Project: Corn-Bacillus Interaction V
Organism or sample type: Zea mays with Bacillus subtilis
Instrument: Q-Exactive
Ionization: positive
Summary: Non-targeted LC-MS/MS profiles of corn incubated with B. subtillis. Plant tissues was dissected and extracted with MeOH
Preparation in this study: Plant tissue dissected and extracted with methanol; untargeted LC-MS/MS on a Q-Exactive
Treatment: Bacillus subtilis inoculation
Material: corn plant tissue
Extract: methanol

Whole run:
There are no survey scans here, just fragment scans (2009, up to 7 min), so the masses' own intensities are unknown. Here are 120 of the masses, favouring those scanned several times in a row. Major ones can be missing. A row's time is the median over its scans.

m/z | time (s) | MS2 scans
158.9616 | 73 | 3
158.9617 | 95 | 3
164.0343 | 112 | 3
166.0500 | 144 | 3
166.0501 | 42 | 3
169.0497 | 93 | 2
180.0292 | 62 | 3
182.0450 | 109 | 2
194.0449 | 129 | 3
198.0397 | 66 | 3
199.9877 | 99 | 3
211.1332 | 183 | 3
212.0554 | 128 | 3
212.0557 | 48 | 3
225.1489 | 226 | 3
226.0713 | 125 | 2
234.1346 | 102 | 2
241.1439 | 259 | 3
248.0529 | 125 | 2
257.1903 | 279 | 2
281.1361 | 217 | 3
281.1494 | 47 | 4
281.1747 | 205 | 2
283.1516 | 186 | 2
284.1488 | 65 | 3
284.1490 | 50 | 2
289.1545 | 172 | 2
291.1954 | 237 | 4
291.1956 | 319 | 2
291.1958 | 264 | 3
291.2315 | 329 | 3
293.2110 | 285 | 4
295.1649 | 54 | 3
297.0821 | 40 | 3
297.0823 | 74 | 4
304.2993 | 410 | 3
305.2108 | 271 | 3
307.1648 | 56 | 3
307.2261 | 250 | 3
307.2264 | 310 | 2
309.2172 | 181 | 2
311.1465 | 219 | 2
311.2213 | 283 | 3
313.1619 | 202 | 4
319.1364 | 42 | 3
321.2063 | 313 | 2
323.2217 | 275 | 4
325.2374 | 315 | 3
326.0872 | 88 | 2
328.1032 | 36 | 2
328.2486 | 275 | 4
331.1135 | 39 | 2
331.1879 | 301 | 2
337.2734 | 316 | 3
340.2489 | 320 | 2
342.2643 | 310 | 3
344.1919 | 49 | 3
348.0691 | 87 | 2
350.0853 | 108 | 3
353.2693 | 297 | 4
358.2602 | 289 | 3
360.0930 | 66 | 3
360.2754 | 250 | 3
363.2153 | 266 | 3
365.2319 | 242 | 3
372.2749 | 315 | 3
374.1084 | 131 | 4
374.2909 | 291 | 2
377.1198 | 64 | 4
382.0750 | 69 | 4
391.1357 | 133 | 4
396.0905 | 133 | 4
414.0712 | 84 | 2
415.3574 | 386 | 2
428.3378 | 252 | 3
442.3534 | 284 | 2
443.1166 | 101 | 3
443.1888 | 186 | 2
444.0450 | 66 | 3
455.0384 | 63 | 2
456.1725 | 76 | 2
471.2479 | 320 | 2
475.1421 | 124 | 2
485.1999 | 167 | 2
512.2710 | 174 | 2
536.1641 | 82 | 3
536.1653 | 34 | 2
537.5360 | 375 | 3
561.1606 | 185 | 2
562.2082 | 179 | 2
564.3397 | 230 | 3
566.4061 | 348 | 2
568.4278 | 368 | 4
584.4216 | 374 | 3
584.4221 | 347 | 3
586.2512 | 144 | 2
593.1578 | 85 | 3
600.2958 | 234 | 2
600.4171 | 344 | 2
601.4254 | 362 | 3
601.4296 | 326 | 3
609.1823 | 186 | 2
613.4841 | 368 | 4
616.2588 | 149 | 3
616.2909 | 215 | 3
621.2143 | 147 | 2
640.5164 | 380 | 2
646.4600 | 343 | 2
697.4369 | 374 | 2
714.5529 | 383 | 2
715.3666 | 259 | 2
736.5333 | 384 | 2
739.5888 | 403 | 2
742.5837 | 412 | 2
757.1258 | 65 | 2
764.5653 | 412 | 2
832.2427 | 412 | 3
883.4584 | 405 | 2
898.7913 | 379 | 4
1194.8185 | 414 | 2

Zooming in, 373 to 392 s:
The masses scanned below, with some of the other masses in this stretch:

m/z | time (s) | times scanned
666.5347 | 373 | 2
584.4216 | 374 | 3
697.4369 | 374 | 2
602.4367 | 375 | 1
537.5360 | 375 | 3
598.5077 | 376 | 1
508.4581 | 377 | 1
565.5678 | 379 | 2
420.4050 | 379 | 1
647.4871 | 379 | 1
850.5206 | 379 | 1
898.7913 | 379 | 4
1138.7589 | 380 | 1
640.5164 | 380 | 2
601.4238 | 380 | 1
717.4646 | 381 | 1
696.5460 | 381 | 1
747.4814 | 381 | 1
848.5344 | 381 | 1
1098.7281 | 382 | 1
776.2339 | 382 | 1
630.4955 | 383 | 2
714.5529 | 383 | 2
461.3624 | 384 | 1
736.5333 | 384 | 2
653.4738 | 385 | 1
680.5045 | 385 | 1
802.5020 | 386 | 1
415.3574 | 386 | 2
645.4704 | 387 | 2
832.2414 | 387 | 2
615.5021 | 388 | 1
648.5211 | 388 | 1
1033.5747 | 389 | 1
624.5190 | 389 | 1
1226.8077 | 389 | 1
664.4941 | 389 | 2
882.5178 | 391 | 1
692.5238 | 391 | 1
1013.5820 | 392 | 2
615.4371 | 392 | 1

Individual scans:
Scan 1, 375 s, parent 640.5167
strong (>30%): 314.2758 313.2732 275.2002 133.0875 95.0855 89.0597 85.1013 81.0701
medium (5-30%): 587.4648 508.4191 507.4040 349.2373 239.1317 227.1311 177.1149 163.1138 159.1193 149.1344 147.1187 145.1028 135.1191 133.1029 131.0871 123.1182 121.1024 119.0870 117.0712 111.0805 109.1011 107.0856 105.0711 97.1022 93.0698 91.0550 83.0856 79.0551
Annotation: Tentative composition C37H70NO7+.
Annotated peaks: m/z 587.4648 C37H63O5+ | m/z 508.4191 C27H58NO7+ | m/z 507.4040 C31H55O5+ | m/z 349.2373 C21H33O4+ | m/z 313.2732 C19H37O3+ | m/z 275.2002 C18H27O2+ | m/z 239.1317 C16H17NO+• | m/z 227.1311 C15H17NO+• | m/z 111.0805 C7H11O+ | m/z 109.1011 C8H13+ | m/z 107.0856 C8H11+ | m/z 97.1022 C7H13+ | m/z 95.0855 C7H11+ | m/z 93.0698 C7H9+ | m/z 91.0550 C7H7+ | m/z 85.1013 C6H13+ | m/z 83.0856 C6H11+ | m/z 81.0701 C6H9+ | m/z 79.0551 C6H7+

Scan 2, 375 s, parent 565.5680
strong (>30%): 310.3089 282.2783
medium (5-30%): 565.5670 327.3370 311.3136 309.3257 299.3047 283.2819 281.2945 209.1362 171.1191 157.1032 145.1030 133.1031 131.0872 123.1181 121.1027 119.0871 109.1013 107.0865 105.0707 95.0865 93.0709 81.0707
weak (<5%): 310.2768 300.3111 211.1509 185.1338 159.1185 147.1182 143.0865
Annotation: Ion C36H73N2O2+, likely [M+H]+ of C36H72N2O2; structure open. Confidence 0.74.
Annotated peaks: m/z 565.5670 precursor | m/z 327.3370 C20H43N2O+ | m/z 310.3089 C20H40NO+ | m/z 309.3257 C20H41N2+ | m/z 299.3047 C18H39N2O+ | m/z 282.2783 C18H36NO+ | m/z 281.2945 C18H37N2+ | m/z 109.1013 C8H13+ | m/z 107.0865 C8H11+ | m/z 105.0707 C8H9+ | m/z 95.0865 C7H11+ | m/z 93.0709 C7H9+ | m/z 81.0707 C6H9+
Ranked candidates for C36H72N2O2 [M+H]+: N-[2-(hexadecanoylamino)ethyl]octadecanamide, CCCCCCCCCCCCCCCCCC(=O)NCCNC(=O)CCCCCCCCCCCCCCC 21% | N-[4-(hexadecanoylamino)butyl]hexadecanamide, CCCCCCCCCCCCCCCC(=O)NCCCCNC(=O)CCCCCCCCCCCCCCC 21% | something else 58%

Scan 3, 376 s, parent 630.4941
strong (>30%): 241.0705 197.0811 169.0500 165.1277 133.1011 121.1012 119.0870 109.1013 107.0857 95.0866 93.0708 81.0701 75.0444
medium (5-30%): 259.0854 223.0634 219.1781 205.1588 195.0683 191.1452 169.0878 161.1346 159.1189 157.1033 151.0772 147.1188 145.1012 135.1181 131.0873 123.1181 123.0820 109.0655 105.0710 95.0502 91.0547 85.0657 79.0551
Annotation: Tentative composition C35H68NO8+. This scan alone may not settle the call. Confidence 0.77.
Annotated peaks: m/z 241.0705 C11H13O6+ | m/z 205.1588 C14H21O+ | m/z 197.0811 C10H13O4+ | m/z 195.0683 C13H9NO+• | m/z 169.0878 C12H11N+• | m/z 169.0500 C8H9O4+ | m/z 165.1277 C11H17O+ | m/z 145.1012 C11H13+ | m/z 133.1011 C10H13+ | m/z 109.1013 C8H13+ | m/z 109.0655 C7H9O+ | m/z 107.0857 C8H11+ | m/z 105.0710 C8H9+ | m/z 95.0866 C7H11+ | m/z 95.0502 C6H7O+ | m/z 93.0708 C7H9+ | m/z 91.0547 C7H7+ | m/z 85.0657 C5H9O+ | m/z 81.0701 C6H9+ | m/z 79.0551 C6H7+ | m/z 75.0444 C3H7O2+

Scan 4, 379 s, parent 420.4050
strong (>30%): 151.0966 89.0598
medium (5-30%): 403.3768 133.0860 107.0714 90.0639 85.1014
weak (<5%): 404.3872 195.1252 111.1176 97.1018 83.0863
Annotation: [M+NH4]+ of C24H50O4; a weak lead is 2-[2-(2-octadecoxyethoxy)ethoxy]ethanol, CCCCCCCCCCCCCCCCCCOCCOCCOCCO or something close to it. Confidence 0.66. Class: Organooxygen compounds.
Annotated peaks: m/z 403.3768 C24H51O4+ | m/z 151.0966 C6H15O4+ | m/z 85.1014 C6H13+

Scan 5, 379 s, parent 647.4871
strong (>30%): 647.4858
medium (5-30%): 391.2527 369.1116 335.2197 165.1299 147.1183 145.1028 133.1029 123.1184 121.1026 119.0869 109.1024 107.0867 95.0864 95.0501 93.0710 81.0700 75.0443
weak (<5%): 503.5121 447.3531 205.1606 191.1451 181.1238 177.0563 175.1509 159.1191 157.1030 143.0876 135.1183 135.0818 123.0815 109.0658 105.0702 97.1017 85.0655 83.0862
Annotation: Tentative composition C37H68NaO7+. This ion alone may not settle the call.

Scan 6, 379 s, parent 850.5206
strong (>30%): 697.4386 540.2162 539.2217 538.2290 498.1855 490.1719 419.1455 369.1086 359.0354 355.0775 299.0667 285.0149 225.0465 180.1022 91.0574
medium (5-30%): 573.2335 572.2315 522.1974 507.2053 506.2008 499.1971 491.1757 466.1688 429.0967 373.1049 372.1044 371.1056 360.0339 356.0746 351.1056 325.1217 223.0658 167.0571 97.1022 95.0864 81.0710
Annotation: Fragments with one fitting formula: 97.1022 C7H13+, 95.0864 C7H11+. Formula: undetermined. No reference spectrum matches.

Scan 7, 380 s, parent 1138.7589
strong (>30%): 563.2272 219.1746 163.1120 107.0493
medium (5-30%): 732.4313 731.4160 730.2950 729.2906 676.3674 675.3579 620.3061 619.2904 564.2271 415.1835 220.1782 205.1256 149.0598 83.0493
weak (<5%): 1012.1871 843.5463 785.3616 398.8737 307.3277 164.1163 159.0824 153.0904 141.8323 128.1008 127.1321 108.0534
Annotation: Tentative composition C69H104NO12+. Confidence 0.55.
Annotated peaks: m/z 732.4313 C40H62NO11+ | m/z 731.4160 C44H59O9+ | m/z 729.2906 C41H45O12+ | m/z 675.3579 C43H49NO6+• | m/z 219.1746 C15H23O+ | m/z 163.1120 C11H15O+ | m/z 149.0598 C9H9O2+ | m/z 107.0493 C7H7O+ | m/z 83.0493 C5H7O+

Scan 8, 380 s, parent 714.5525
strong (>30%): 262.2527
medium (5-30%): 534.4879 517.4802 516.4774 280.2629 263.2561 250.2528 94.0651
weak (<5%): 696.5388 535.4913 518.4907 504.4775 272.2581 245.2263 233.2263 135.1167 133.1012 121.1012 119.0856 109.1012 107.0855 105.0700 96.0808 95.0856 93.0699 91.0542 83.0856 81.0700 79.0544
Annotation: A weak lead: HexCer 34:2;O3, C40H75NO9, [M+H]+. Confidence 0.52.
Annotated peaks: m/z 534.4879 C34H64NO3+ | m/z 516.4774 C34H62NO2+ | m/z 280.2629 C18H34NO+ | m/z 272.2581 C16H34NO2+ | m/z 262.2527 C18H32N+ | m/z 250.2528 C17H32N+ | m/z 94.0651 C6H8N+ | m/z 81.0700 C6H9+

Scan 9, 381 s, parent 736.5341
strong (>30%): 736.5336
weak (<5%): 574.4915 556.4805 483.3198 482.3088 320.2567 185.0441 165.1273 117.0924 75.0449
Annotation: Elutes with scan 8, and the two masses fit one molecule, C40H75NO9, as [M+H]+ there and [M+Na]+ here. The ion is then C40H75NNaO9+.
Annotated peaks: m/z 736.5336 precursor | m/z 482.3088 C24H45NNaO7+ | m/z 320.2567 C18H35NNaO2+ | m/z 185.0441 C8H9O5+ | m/z 165.1273 C11H17O+ | m/z 75.0449 C3H7O2+

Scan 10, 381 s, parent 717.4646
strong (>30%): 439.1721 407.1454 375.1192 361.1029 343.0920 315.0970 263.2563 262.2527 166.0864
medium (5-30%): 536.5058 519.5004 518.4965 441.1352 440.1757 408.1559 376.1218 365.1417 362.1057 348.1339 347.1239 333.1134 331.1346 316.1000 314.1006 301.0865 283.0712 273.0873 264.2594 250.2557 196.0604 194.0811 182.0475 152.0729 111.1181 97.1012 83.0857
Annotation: Fragments with one fitting formula: 97.1012 C7H13+, 83.0857 C6H11+. Formula: undetermined. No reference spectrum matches.

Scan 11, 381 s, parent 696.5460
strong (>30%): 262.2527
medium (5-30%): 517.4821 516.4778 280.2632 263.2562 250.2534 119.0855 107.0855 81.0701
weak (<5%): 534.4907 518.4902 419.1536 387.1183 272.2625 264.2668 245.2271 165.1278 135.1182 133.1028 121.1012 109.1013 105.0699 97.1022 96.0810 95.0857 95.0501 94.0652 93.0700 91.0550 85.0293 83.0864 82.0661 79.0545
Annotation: Appears at about the same time as scan 8, and together they fit one molecule, C40H75NO9, as [M+H]+ there and [M+H-H2O]+ here. From this scan alone: A weak lead: HexCer 34:3;O2, C40H73NO8, [M+H]+. Confidence 0.54.
Annotated peaks: m/z 516.4778 C34H62NO2+ | m/z 280.2632 C18H34NO+ | m/z 262.2527 C18H32N+ | m/z 250.2534 C17H32N+ | m/z 119.0855 C9H11+ | m/z 109.1013 C8H13+ | m/z 107.0855 C8H11+ | m/z 95.0857 C7H11+ | m/z 94.0652 C6H8N+ | m/z 93.0700 C7H9+ | m/z 81.0701 C6H9+

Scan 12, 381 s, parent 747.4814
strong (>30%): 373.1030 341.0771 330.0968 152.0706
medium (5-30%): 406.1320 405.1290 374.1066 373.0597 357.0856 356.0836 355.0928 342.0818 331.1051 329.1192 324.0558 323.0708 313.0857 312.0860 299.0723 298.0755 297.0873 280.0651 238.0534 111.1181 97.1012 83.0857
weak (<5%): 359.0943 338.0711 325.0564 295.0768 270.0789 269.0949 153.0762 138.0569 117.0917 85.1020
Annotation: Fragments with one fitting formula: 97.1012 C7H13+, 83.0857 C6H11+. Formula: undetermined. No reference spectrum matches.

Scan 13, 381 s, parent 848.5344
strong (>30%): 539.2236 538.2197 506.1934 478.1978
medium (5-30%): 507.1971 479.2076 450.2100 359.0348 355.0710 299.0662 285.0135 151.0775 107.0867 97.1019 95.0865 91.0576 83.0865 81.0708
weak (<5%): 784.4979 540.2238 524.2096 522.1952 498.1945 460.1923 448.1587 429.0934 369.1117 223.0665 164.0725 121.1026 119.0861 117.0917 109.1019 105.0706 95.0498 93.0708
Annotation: Fragments with one fitting formula: 97.1019 C7H13+, 95.0865 C7H11+, 83.0865 C6H11+, 81.0708 C6H9+. Formula: undetermined. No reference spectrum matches.

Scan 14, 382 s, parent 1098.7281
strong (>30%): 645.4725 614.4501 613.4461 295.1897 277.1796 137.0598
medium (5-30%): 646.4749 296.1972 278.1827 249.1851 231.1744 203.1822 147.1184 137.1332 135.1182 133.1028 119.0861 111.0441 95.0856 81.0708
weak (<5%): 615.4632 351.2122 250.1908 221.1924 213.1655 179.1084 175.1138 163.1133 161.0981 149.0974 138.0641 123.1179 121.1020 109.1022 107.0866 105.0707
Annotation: Fragments with one fitting formula: 137.1332 C10H17+, 119.0861 C9H11+, 95.0856 C7H11+, 81.0708 C6H9+. Formula: undetermined. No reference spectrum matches.

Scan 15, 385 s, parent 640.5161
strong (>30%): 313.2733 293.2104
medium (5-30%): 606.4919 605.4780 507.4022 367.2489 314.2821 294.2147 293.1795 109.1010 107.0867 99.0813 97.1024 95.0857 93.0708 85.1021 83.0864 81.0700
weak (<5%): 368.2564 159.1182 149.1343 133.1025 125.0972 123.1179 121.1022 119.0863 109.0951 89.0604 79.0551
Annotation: Ion C37H70NO7+, likely [M+NH4]+ of C37H66O7; structure open. Confidence 0.92. Class: Glycerolipids.
Annotated peaks: m/z 605.4780 C37H65O6+ | m/z 507.4022 C31H55O5+ | m/z 367.2489 C21H35O5+ | m/z 313.2733 C19H37O3+ | m/z 293.2104 C18H29O3+ | m/z 109.1010 C8H13+ | m/z 99.0813 C6H11O+ | m/z 95.0857 C7H11+ | m/z 93.0708 C7H9+ | m/z 85.1021 C6H13+ | m/z 83.0864 C6H11+ | m/z 81.0700 C6H9+

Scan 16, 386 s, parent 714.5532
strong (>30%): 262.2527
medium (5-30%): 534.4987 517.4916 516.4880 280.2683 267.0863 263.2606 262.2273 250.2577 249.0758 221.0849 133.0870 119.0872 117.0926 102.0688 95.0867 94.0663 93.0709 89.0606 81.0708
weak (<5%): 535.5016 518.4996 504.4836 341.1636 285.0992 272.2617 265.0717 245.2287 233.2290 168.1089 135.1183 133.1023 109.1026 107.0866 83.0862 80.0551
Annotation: A weak lead: HexCer 34:2;O3, C40H75NO9, [M+H]+. This scan alone may not settle the call. Confidence 0.90.
Annotated peaks: m/z 267.0863 C13H15O6+ | m/z 262.2527 C18H32N+ | m/z 249.0758 C13H13O5+ | m/z 221.0849 C15H11NO+• | m/z 93.0709 C7H9+ | m/z 81.0708 C6H9+

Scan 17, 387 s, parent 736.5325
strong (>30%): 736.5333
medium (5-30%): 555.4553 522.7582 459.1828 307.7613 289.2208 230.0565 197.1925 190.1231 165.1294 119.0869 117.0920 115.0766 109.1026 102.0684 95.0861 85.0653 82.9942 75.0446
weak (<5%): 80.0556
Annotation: Comes out with scan 8, and together they fit one molecule, C40H75NO9, as [M+H]+ there and [M+Na]+ here. That would make the ion C40H75NNaO9+.

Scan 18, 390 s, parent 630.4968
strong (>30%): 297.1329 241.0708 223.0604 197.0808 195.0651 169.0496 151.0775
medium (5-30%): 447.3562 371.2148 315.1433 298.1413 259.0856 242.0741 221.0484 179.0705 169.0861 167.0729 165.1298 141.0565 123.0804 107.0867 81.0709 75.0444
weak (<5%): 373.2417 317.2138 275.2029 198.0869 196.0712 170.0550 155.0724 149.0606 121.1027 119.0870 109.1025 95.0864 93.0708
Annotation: Ion C35H68NO8+, likely [M+NH4]+ of C35H64O8; structure open. Confidence 0.79.
Annotated peaks: m/z 315.1433 C15H23O7+ | m/z 297.1329 C15H21O6+ | m/z 241.0708 C11H13O6+ | m/z 223.0604 C11H11O5+ | m/z 197.0808 C10H13O4+ | m/z 195.0651 C10H11O4+ | m/z 179.0705 C10H11O3+ | m/z 169.0861 C9H13O3+ | m/z 169.0496 C8H9O4+ | m/z 123.0804 C8H11O+ | m/z 95.0864 C7H11+ | m/z 93.0708 C7H9+ | m/z 81.0709 C6H9+ | m/z 75.0444 C3H7O2+

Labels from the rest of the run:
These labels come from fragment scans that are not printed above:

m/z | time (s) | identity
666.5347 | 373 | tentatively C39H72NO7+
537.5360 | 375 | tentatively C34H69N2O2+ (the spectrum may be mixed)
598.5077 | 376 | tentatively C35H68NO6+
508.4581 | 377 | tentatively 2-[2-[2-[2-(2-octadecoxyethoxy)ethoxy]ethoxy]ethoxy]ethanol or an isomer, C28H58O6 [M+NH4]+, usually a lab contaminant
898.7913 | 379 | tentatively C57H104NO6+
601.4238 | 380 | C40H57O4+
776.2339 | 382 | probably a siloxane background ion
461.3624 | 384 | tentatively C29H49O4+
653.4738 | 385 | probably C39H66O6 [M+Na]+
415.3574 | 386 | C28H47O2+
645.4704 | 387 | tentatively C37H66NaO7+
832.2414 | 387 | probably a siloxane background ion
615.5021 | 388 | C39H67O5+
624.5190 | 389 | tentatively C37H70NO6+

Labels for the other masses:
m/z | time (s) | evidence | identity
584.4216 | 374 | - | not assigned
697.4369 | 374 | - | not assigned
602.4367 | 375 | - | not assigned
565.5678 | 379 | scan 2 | probably C36H72N2O2 [M+H]+
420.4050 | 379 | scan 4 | tentatively 2-[2-(2-octadecoxyethoxy)ethoxy]ethanol or an isomer, C24H50O4 [M+NH4]+, usually a lab contaminant
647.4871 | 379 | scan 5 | tentatively C37H68NaO7+
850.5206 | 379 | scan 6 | not assigned
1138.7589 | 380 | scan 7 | tentatively C69H104NO12+
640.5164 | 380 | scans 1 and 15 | probably C37H66O7 [M+NH4]+
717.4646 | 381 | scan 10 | not assigned
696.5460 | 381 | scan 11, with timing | tentatively HexCer 34:3;O2, C40H73NO8 [M+H]+, though it may just be [M+H-H2O]+ of the molecule that gives 714.5529 (tentatively HexCer 34:2;O3)
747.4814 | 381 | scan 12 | not assigned
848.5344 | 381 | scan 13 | not assigned
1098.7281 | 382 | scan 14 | not assigned
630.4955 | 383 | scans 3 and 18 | probably C35H64O8 [M+NH4]+
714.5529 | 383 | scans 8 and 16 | tentatively HexCer 34:2;O3, C40H75NO9 [M+H]+
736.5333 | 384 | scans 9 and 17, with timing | probably [M+Na]+ of the molecule that gives 714.5529 (tentatively HexCer 34:2;O3)
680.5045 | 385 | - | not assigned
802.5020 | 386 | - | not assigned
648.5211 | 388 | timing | probably [M+NH4]+ of the molecule that gives 653.4738 (C39H66O6)
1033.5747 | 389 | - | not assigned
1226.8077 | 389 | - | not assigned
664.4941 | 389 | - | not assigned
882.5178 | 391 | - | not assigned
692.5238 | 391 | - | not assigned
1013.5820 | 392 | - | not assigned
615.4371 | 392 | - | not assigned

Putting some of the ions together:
- At 383 s, 2 masses probably come from one molecule, tentatively HexCer 34:2;O3 (C40H75NO9): 714.5529 [M+H]+ and 736.5333 [M+Na]+.
- At 385 s, 2 masses probably come from one molecule, C39H66O6: 653.4738 [M+Na]+ and 648.5211 [M+NH4]+.